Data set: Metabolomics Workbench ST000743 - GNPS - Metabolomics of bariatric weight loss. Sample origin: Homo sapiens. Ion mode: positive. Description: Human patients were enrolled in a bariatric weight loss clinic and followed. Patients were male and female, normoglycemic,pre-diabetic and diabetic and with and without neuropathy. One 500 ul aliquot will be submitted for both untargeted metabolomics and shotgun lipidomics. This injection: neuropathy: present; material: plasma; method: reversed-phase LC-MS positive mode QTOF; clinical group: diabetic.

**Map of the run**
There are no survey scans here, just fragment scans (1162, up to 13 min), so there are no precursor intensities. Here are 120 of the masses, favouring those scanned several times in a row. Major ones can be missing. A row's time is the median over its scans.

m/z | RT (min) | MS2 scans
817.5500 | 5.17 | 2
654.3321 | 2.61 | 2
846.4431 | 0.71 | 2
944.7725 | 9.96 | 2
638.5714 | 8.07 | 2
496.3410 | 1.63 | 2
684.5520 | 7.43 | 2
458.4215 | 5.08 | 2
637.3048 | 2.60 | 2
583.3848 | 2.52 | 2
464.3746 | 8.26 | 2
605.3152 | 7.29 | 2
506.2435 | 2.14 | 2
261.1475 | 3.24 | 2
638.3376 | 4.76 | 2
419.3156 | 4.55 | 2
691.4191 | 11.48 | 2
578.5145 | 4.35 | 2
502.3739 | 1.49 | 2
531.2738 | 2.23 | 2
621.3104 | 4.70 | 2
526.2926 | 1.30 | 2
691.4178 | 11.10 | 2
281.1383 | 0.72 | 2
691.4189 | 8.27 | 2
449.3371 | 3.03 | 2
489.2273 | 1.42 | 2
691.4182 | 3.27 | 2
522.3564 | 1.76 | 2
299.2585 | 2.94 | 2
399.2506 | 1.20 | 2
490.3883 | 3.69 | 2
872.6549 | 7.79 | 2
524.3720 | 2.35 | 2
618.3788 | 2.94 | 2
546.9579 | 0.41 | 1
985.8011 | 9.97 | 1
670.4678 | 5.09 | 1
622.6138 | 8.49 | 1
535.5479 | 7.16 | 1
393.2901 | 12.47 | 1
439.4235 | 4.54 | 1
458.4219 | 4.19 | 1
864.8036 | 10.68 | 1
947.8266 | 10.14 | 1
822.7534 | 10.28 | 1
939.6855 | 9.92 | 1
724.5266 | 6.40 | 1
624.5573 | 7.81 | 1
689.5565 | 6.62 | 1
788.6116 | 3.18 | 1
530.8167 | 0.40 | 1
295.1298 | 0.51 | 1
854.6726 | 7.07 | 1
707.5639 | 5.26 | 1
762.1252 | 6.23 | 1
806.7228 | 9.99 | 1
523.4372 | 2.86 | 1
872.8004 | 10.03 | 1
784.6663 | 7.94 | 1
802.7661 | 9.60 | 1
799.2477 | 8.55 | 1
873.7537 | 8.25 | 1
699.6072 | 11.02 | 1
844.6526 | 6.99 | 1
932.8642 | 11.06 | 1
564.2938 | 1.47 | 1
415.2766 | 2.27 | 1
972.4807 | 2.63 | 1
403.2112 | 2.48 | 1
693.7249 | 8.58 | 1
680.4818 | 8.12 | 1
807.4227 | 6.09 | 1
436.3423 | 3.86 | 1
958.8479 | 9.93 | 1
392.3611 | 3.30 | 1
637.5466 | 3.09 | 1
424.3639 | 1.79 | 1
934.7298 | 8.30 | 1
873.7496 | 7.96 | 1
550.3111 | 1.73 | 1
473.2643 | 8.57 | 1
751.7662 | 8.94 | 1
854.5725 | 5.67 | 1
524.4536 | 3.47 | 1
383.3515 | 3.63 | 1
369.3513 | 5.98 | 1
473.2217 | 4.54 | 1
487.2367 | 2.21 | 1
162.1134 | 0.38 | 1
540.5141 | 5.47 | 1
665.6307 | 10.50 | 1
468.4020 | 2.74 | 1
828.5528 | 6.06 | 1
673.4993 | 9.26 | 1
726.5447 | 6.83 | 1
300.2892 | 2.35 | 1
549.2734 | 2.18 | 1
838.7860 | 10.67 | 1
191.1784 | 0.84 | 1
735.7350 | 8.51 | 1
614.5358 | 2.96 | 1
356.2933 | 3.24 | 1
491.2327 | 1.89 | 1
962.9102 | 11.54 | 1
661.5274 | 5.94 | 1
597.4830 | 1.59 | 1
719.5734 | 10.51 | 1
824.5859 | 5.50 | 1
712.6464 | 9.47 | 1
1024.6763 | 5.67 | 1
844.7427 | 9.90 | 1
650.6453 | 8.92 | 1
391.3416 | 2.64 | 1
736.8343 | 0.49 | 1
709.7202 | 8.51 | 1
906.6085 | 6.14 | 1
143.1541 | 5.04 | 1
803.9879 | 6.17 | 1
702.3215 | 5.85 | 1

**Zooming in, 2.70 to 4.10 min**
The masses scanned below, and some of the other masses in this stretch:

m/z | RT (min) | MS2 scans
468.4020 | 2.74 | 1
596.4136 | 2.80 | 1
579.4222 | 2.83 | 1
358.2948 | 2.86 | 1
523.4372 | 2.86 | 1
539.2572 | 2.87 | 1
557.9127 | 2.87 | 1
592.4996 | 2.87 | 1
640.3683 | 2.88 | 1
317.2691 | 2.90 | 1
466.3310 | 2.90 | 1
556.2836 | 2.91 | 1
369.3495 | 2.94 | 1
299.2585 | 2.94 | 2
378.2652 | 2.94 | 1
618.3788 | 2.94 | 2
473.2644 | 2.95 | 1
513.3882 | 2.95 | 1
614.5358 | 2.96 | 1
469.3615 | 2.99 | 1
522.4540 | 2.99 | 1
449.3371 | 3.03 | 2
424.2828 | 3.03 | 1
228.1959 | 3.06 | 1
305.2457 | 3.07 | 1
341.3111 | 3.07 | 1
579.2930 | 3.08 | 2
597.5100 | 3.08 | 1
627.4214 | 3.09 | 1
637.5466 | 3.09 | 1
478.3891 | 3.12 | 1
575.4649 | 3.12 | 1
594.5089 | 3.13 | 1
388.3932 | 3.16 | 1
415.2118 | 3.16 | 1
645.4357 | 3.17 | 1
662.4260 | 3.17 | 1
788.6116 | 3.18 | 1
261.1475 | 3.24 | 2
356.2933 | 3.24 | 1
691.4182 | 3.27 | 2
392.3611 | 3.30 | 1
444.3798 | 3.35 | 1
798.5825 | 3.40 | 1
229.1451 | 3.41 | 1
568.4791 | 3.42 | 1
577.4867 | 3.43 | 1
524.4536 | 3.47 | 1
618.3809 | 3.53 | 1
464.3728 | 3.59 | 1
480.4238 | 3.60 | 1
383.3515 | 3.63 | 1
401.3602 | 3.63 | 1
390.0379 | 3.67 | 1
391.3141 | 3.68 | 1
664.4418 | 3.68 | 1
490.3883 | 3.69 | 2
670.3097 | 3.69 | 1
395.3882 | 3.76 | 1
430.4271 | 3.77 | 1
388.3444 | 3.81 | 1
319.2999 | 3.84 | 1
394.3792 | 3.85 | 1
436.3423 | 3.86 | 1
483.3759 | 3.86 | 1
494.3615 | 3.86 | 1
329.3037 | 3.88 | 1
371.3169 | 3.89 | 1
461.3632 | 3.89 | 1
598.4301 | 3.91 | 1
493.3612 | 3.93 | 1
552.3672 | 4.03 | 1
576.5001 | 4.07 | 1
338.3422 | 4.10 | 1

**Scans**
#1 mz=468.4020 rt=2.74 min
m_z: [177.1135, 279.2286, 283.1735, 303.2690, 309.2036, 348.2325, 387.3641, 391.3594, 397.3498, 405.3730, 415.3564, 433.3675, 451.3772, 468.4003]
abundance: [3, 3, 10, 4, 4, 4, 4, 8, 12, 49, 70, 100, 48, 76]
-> Tentative formulas, best first: C28H54NO4+ 0.58. If C28H54NO4+: assigned product ions: 451.3772 C28H51O4+, 433.3675 C28H49O3+, 415.3564 C28H47O2+, 405.3730 C27H49O2+, 391.3594 C26H47O2+. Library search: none.

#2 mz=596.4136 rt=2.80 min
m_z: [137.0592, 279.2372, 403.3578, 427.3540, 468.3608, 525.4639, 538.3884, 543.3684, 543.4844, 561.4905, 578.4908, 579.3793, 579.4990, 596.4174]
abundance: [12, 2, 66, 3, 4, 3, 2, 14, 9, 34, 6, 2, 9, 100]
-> C33H58NO8+; most likely C33H54O8 as [M+NH4]+. No structure assigned.
Peak formulas, by exact mass: 596.4174: precursor; 543.3684: C33H51O6+ (loss of 2 H2O + NH3); 403.3578: C27H47O2+; 137.0592: C8H9O2+

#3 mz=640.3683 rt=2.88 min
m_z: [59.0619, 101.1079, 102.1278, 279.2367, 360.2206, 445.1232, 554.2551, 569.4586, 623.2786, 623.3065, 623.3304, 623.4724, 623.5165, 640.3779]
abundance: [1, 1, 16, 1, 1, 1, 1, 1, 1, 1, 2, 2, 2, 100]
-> By mass alone: 102.1278 C6H16N+, 101.1079 C5H13N2+. Formula: undetermined. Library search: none.

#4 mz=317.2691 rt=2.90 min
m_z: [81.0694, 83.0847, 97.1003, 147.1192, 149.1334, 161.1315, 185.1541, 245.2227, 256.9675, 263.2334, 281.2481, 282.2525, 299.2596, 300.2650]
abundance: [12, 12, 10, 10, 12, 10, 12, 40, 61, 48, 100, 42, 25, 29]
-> Tentatively 9,10-Dihydroxystearic acid, CCCCCCCCC(O)C(O)CCCCCCCC(=O)O or a related isomer (C18H36O4, [M+H]+). Class: Fatty Acyls.
Possible structures for C18H36O4 [M+H]+ (probability): 31% 9,10-Dihydroxystearic acid, CCCCCCCCC(O)C(O)CCCCCCCC(=O)O; 4% 10,11-dihydroxy stearic acid, CCCCCCCC(O)C(O)CCCCCCCCC(=O)O; 65% something else
Peak formulas, by exact mass: 299.2596: C18H35O3+ (loss of H2O); 281.2481: C18H33O2+ (loss of 2 H2O); 185.1541: C11H21O2+; 161.1315: C12H17+; 149.1334: C11H17+; 97.1003: C7H13+; 83.0847: C6H11+; 81.0694: C6H9+

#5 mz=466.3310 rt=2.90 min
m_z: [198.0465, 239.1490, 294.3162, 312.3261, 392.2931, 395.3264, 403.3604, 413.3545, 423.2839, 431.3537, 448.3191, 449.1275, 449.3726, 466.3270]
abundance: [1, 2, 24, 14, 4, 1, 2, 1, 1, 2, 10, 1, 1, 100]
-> C23H49NO6P+; most likely C23H48NO6P as [M+H]+. No structure assigned. Class: Glycerophospholipids.
Peak formulas, by exact mass: 466.3270: precursor; 448.3191: C23H47NO5P+ (loss of H2O); 392.2931: C20H43NO4P+ (loss of C3H6O2); 312.3261: C20H42NO+; 294.3162: C20H40N+

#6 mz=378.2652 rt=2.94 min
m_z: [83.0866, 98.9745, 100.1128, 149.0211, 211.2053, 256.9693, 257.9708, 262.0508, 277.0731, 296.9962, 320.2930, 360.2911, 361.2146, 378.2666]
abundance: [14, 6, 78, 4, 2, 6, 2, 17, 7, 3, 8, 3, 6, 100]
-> Best ion formula, uncertain: C22H36NO4+. A better scan would help confirm this.
Peak formulas, by exact mass: 378.2666: precursor; 100.1128: C6H14N+

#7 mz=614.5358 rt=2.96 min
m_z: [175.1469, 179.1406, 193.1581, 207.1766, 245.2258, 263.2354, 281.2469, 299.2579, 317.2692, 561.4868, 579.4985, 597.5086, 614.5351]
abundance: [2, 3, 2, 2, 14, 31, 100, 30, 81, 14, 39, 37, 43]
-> C36H72NO6+; most likely C36H68O6 as [M+NH4]+. No structure assigned.
Peak formulas, by exact mass: 614.5351: precursor; 597.5086: C36H69O6+ (loss of NH3); 579.4985: C36H67O5+ (loss of H2O + NH3); 561.4868: C36H65O4+ (loss of 2 H2O + NH3); 317.2692: C18H37O4+; 299.2579: C18H35O3+; 281.2469: C18H33O2+; 263.2354: C18H31O+; 245.2258: C18H29+

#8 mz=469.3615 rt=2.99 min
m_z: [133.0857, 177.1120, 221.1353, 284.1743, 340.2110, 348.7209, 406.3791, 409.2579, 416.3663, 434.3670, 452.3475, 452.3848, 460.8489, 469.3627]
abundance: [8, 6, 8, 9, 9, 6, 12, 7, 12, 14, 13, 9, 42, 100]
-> Formula: undetermined. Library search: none.

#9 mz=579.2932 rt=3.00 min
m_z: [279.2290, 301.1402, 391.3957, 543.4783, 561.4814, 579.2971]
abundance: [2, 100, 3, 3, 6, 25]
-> The ion is C32H44NaO8+.
Peak formulas, by exact mass: 579.2971: precursor; 301.1402: C16H22NaO4+

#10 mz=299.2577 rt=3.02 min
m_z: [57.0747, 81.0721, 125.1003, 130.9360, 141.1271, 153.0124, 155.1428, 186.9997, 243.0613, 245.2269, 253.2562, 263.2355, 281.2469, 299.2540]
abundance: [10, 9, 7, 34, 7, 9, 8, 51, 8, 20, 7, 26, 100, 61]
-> Comes out with scan 4, and together they fit one molecule, C18H36O4, as [M+H]+ there and [M+H-H2O]+ here. Without that clue: Precursor loses H2O to 281.2469, 2 H2O to 263.2355, 3 H2O to 245.2269. Formula: undetermined. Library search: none.

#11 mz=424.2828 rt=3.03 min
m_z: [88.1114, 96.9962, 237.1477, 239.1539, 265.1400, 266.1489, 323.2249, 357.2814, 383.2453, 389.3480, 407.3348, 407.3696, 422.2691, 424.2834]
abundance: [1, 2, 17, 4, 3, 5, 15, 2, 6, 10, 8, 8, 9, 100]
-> By mass alone: 88.1114 C5H14N+. Formula: undetermined. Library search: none.

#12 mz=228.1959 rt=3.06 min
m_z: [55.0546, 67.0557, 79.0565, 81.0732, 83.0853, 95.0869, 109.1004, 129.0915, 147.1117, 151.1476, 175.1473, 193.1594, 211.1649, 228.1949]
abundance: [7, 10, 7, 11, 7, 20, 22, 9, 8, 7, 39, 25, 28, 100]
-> Precursor loses H2O + NH3 to 193.1594. By mass alone: 151.1476 C11H19+, 129.0915 C7H13O2+, 109.1004 C8H13+, 83.0853 C6H11+, 55.0546 C4H7+. Formula: undetermined. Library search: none.

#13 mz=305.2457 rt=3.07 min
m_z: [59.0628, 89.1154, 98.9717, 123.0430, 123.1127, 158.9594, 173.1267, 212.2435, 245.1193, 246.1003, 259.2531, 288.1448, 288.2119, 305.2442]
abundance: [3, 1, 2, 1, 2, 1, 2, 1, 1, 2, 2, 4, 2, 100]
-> The ion is C18H34NaO2+. This ion alone may not settle the call.

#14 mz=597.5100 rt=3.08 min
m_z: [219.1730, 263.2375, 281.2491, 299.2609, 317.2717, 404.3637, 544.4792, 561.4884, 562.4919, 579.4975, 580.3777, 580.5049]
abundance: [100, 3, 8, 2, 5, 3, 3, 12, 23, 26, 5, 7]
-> Precursor loses H2O to 579.4975, 2 H2O to 561.4884. Formula: undetermined. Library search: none.

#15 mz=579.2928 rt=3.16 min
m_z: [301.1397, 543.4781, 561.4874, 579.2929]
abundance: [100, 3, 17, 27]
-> The ion is C32H44NaO8+.
Peak formulas, by exact mass: 579.2929: precursor; 301.1397: C16H22NaO4+

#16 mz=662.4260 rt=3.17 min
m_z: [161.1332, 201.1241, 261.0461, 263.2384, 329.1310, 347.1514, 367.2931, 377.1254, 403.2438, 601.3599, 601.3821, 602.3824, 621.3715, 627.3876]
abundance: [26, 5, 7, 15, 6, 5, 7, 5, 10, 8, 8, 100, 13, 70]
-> Precursor loses H2O + NH3 to 627.3876. By mass alone: 161.1332 C12H17+. Formula: undetermined. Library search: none.

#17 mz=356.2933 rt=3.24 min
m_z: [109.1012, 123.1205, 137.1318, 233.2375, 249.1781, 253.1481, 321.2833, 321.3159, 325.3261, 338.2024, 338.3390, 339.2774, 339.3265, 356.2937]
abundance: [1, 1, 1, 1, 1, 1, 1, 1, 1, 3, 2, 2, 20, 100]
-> Best ion formula, uncertain: C22H39NNaO+. This ion alone may not settle the call.

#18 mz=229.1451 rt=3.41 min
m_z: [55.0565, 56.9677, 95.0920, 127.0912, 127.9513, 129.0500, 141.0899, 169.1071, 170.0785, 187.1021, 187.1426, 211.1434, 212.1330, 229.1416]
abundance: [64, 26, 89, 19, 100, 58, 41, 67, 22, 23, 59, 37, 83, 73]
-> Formula: undetermined. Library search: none.

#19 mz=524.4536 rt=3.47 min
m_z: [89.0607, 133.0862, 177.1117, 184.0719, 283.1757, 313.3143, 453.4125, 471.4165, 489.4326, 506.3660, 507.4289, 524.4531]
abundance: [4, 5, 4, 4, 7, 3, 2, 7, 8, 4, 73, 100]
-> Best ion formula, uncertain: C28H62NO7+. A better scan would help confirm this.

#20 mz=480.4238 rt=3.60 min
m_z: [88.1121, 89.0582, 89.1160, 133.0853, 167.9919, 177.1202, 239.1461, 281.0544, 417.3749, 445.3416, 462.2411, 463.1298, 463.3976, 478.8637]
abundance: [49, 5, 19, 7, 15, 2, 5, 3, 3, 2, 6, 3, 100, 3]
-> Precursor loses NH3 to 463.3976. By mass alone: 88.1121 C5H14N+. Tentative formulas, best first: C30H58NOS+ 0.18. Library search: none.

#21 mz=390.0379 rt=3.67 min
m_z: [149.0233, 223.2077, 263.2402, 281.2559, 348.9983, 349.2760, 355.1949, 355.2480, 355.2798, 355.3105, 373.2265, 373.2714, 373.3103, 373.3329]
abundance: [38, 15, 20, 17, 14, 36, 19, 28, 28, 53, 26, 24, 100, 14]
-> Formula: undetermined. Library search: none.

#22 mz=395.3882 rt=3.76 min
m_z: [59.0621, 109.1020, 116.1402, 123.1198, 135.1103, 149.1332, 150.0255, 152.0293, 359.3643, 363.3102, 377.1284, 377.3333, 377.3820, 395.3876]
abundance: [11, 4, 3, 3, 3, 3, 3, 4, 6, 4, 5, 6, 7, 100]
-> Best ion formula, uncertain: C26H51O2+.

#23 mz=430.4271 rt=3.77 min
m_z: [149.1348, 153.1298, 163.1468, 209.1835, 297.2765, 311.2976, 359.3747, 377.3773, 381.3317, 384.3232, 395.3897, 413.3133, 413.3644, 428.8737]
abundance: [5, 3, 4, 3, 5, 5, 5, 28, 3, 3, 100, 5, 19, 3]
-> Precursor loses H2O + NH3 to 395.3897. Tentative formulas, best first: C26H56NO3+ 0.15. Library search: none.

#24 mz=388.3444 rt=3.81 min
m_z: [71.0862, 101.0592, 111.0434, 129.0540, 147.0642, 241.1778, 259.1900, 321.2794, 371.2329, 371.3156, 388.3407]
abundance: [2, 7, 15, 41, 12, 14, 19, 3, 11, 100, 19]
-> Likely Di(2-ethylhexyl) adipate, CCCCC(CC)COC(=O)CCCCC(=O)OCC(CC)CCCC (C22H42O4, [M+NH4]+). Class: Fatty Acyls.
Possible structures for C22H42O4 [M+NH4]+ (probability): 85% Di(2-ethylhexyl) adipate, CCCCC(CC)COC(=O)CCCCC(=O)OCC(CC)CCCC; 7% Dioctyl adipate, CCCCCCCCOC(=O)CCCCC(=O)OCCCCCCCC; 8% something else
Peak formulas, by exact mass: 388.3407: precursor; 371.3156: C22H43O4+ (loss of NH3); 259.1900: C14H27O4+; 147.0642: C6H11O4+; 129.0540: C6H9O3+; 111.0434: C6H7O2+; 101.0592: C5H9O2+

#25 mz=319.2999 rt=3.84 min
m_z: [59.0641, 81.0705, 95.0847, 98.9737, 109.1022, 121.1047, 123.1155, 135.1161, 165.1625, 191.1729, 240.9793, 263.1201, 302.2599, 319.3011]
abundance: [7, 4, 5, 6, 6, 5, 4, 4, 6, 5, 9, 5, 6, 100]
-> Best ion formula, uncertain: C22H39O+. This ion alone may not settle the call.

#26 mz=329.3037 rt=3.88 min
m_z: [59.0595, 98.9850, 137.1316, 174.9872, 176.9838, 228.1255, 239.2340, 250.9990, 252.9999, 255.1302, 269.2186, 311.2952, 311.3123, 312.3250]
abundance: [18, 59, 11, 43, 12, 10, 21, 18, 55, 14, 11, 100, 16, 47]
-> C20H41O3+; most likely C20H40O3 as [M+H]+. No structure assigned. Much of the strong signal is not assigned to this ion.

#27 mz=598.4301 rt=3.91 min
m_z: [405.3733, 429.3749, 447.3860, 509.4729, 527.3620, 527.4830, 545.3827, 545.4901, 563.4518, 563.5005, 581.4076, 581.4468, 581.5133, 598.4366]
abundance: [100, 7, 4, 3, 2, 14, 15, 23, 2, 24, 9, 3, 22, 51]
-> Tentative formulas, best first: C33H60NO8+ 0.55. Top candidate: [M+NH4]+ of C33H56O8. If C33H60NO8+: fragments: 581.4076 C33H57O8+, 545.3827 C33H53O6+, 429.3749 C29H49O2+, 405.3733 C27H49O2+. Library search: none.

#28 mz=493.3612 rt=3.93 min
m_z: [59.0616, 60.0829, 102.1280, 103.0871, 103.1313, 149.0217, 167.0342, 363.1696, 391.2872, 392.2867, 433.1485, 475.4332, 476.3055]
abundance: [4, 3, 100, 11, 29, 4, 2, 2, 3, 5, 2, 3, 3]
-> By mass alone: 103.0871 C4H11N2O+, 102.1280 C6H16N+. Formula: undetermined. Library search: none.

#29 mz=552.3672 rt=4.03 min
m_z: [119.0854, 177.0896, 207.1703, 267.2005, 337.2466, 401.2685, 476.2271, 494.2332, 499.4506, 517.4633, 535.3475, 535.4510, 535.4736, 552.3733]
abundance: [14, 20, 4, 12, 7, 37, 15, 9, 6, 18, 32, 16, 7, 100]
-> By mass alone: 119.0854 C9H11+. Formula: undetermined. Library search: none.

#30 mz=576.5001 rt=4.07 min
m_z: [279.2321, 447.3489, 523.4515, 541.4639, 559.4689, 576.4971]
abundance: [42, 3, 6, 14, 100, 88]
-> C36H66NO4+; most likely C36H62O4 as [M+NH4]+. No structure assigned. Class: Fatty Acyls.
Peak formulas, by exact mass: 576.4971: precursor; 559.4689: C36H63O4+ (loss of NH3); 541.4639: C36H61O3+ (loss of H2O + NH3); 523.4515: C36H59O2+ (loss of 2 H2O + NH3); 279.2321: C18H31O2+

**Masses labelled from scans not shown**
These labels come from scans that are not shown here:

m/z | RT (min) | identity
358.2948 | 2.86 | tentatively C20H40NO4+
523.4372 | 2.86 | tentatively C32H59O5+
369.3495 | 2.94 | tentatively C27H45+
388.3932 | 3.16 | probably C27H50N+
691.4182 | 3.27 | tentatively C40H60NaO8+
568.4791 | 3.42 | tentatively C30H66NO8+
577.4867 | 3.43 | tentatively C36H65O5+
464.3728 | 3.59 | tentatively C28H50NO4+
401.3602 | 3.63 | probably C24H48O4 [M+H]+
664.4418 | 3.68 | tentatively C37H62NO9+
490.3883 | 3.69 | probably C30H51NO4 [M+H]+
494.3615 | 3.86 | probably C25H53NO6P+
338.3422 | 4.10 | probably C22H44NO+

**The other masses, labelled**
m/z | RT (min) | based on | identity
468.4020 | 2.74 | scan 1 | not assigned
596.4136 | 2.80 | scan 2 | probably C33H54O8 [M+NH4]+
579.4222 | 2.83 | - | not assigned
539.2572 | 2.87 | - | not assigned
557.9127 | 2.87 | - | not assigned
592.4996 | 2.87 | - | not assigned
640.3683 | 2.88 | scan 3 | not assigned
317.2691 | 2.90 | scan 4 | tentatively 9,10-Dihydroxystearic acid or an isomer, C18H36O4 [M+H]+
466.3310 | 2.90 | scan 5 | probably C23H48NO6P [M+H]+
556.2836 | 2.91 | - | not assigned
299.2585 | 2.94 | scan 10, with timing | probably [M+H-H2O]+ of the molecule that gives 317.2691 (tentatively 9,10-Dihydroxystearic acid or an isomer)
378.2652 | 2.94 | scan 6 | tentatively C22H36NO4+
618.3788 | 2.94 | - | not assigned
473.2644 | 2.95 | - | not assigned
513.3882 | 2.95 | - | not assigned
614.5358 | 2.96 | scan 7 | probably C36H68O6 [M+NH4]+
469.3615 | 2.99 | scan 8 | not assigned
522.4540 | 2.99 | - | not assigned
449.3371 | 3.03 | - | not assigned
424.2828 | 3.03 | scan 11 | not assigned
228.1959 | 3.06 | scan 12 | not assigned
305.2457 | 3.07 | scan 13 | probably C18H34NaO2+
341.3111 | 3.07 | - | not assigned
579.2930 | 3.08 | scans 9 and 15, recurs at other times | C32H44NaO8+ (perhaps background, or a peak's tail)
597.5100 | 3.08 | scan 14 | not assigned
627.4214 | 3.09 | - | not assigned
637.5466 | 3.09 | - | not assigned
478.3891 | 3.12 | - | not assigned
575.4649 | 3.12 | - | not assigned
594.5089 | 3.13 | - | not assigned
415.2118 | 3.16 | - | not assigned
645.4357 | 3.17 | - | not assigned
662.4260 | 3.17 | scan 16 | not assigned
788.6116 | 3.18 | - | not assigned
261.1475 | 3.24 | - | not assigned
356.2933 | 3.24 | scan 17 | tentatively C22H39NNaO+
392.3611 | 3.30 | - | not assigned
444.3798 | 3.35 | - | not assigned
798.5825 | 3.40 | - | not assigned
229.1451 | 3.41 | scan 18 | not assigned
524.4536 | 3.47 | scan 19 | tentatively C28H62NO7+
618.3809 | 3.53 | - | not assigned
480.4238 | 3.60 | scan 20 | not assigned
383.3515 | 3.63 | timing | probably [M+H-H2O]+ of the molecule that gives 401.3602 (C24H48O4)
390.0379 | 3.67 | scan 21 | not assigned
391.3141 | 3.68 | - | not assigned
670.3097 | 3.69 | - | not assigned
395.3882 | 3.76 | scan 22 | tentatively C26H51O2+
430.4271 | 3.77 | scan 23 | not assigned
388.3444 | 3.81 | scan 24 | likely Di(2-ethylhexyl) adipate, C22H42O4 [M+NH4]+, usually a lab contaminant
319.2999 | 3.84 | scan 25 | tentatively C22H39O+
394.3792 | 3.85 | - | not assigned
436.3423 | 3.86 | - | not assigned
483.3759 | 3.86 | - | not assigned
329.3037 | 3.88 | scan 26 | probably C20H40O3 [M+H]+ (the spectrum may be mixed)
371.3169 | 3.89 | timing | probably [M+H]+ of the molecule that gives 388.3444 (likely Di(2-ethylhexyl) adipate), usually a lab contaminant
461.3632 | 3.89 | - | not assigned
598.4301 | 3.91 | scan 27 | not assigned
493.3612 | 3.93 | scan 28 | not assigned
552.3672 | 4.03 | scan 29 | not assigned
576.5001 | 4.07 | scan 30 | probably C36H62O4 [M+NH4]+

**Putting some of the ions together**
- At 2.90 min, 2 masses probably come from one molecule, tentatively 9,10-Dihydroxystearic acid or an isomer (C18H36O4): 317.2691 [M+H]+ and 299.2585 [M+H-H2O]+.
- At 3.63 min, 2 masses probably come from one molecule, C24H48O4: 401.3602 [M+H]+ and 383.3515 [M+H-H2O]+.
- At 3.81 min, 2 masses probably come from one molecule, likely Di(2-ethylhexyl) adipate (C22H42O4), usually a lab contaminant: 388.3444 [M+NH4]+ and 371.3169 [M+H]+.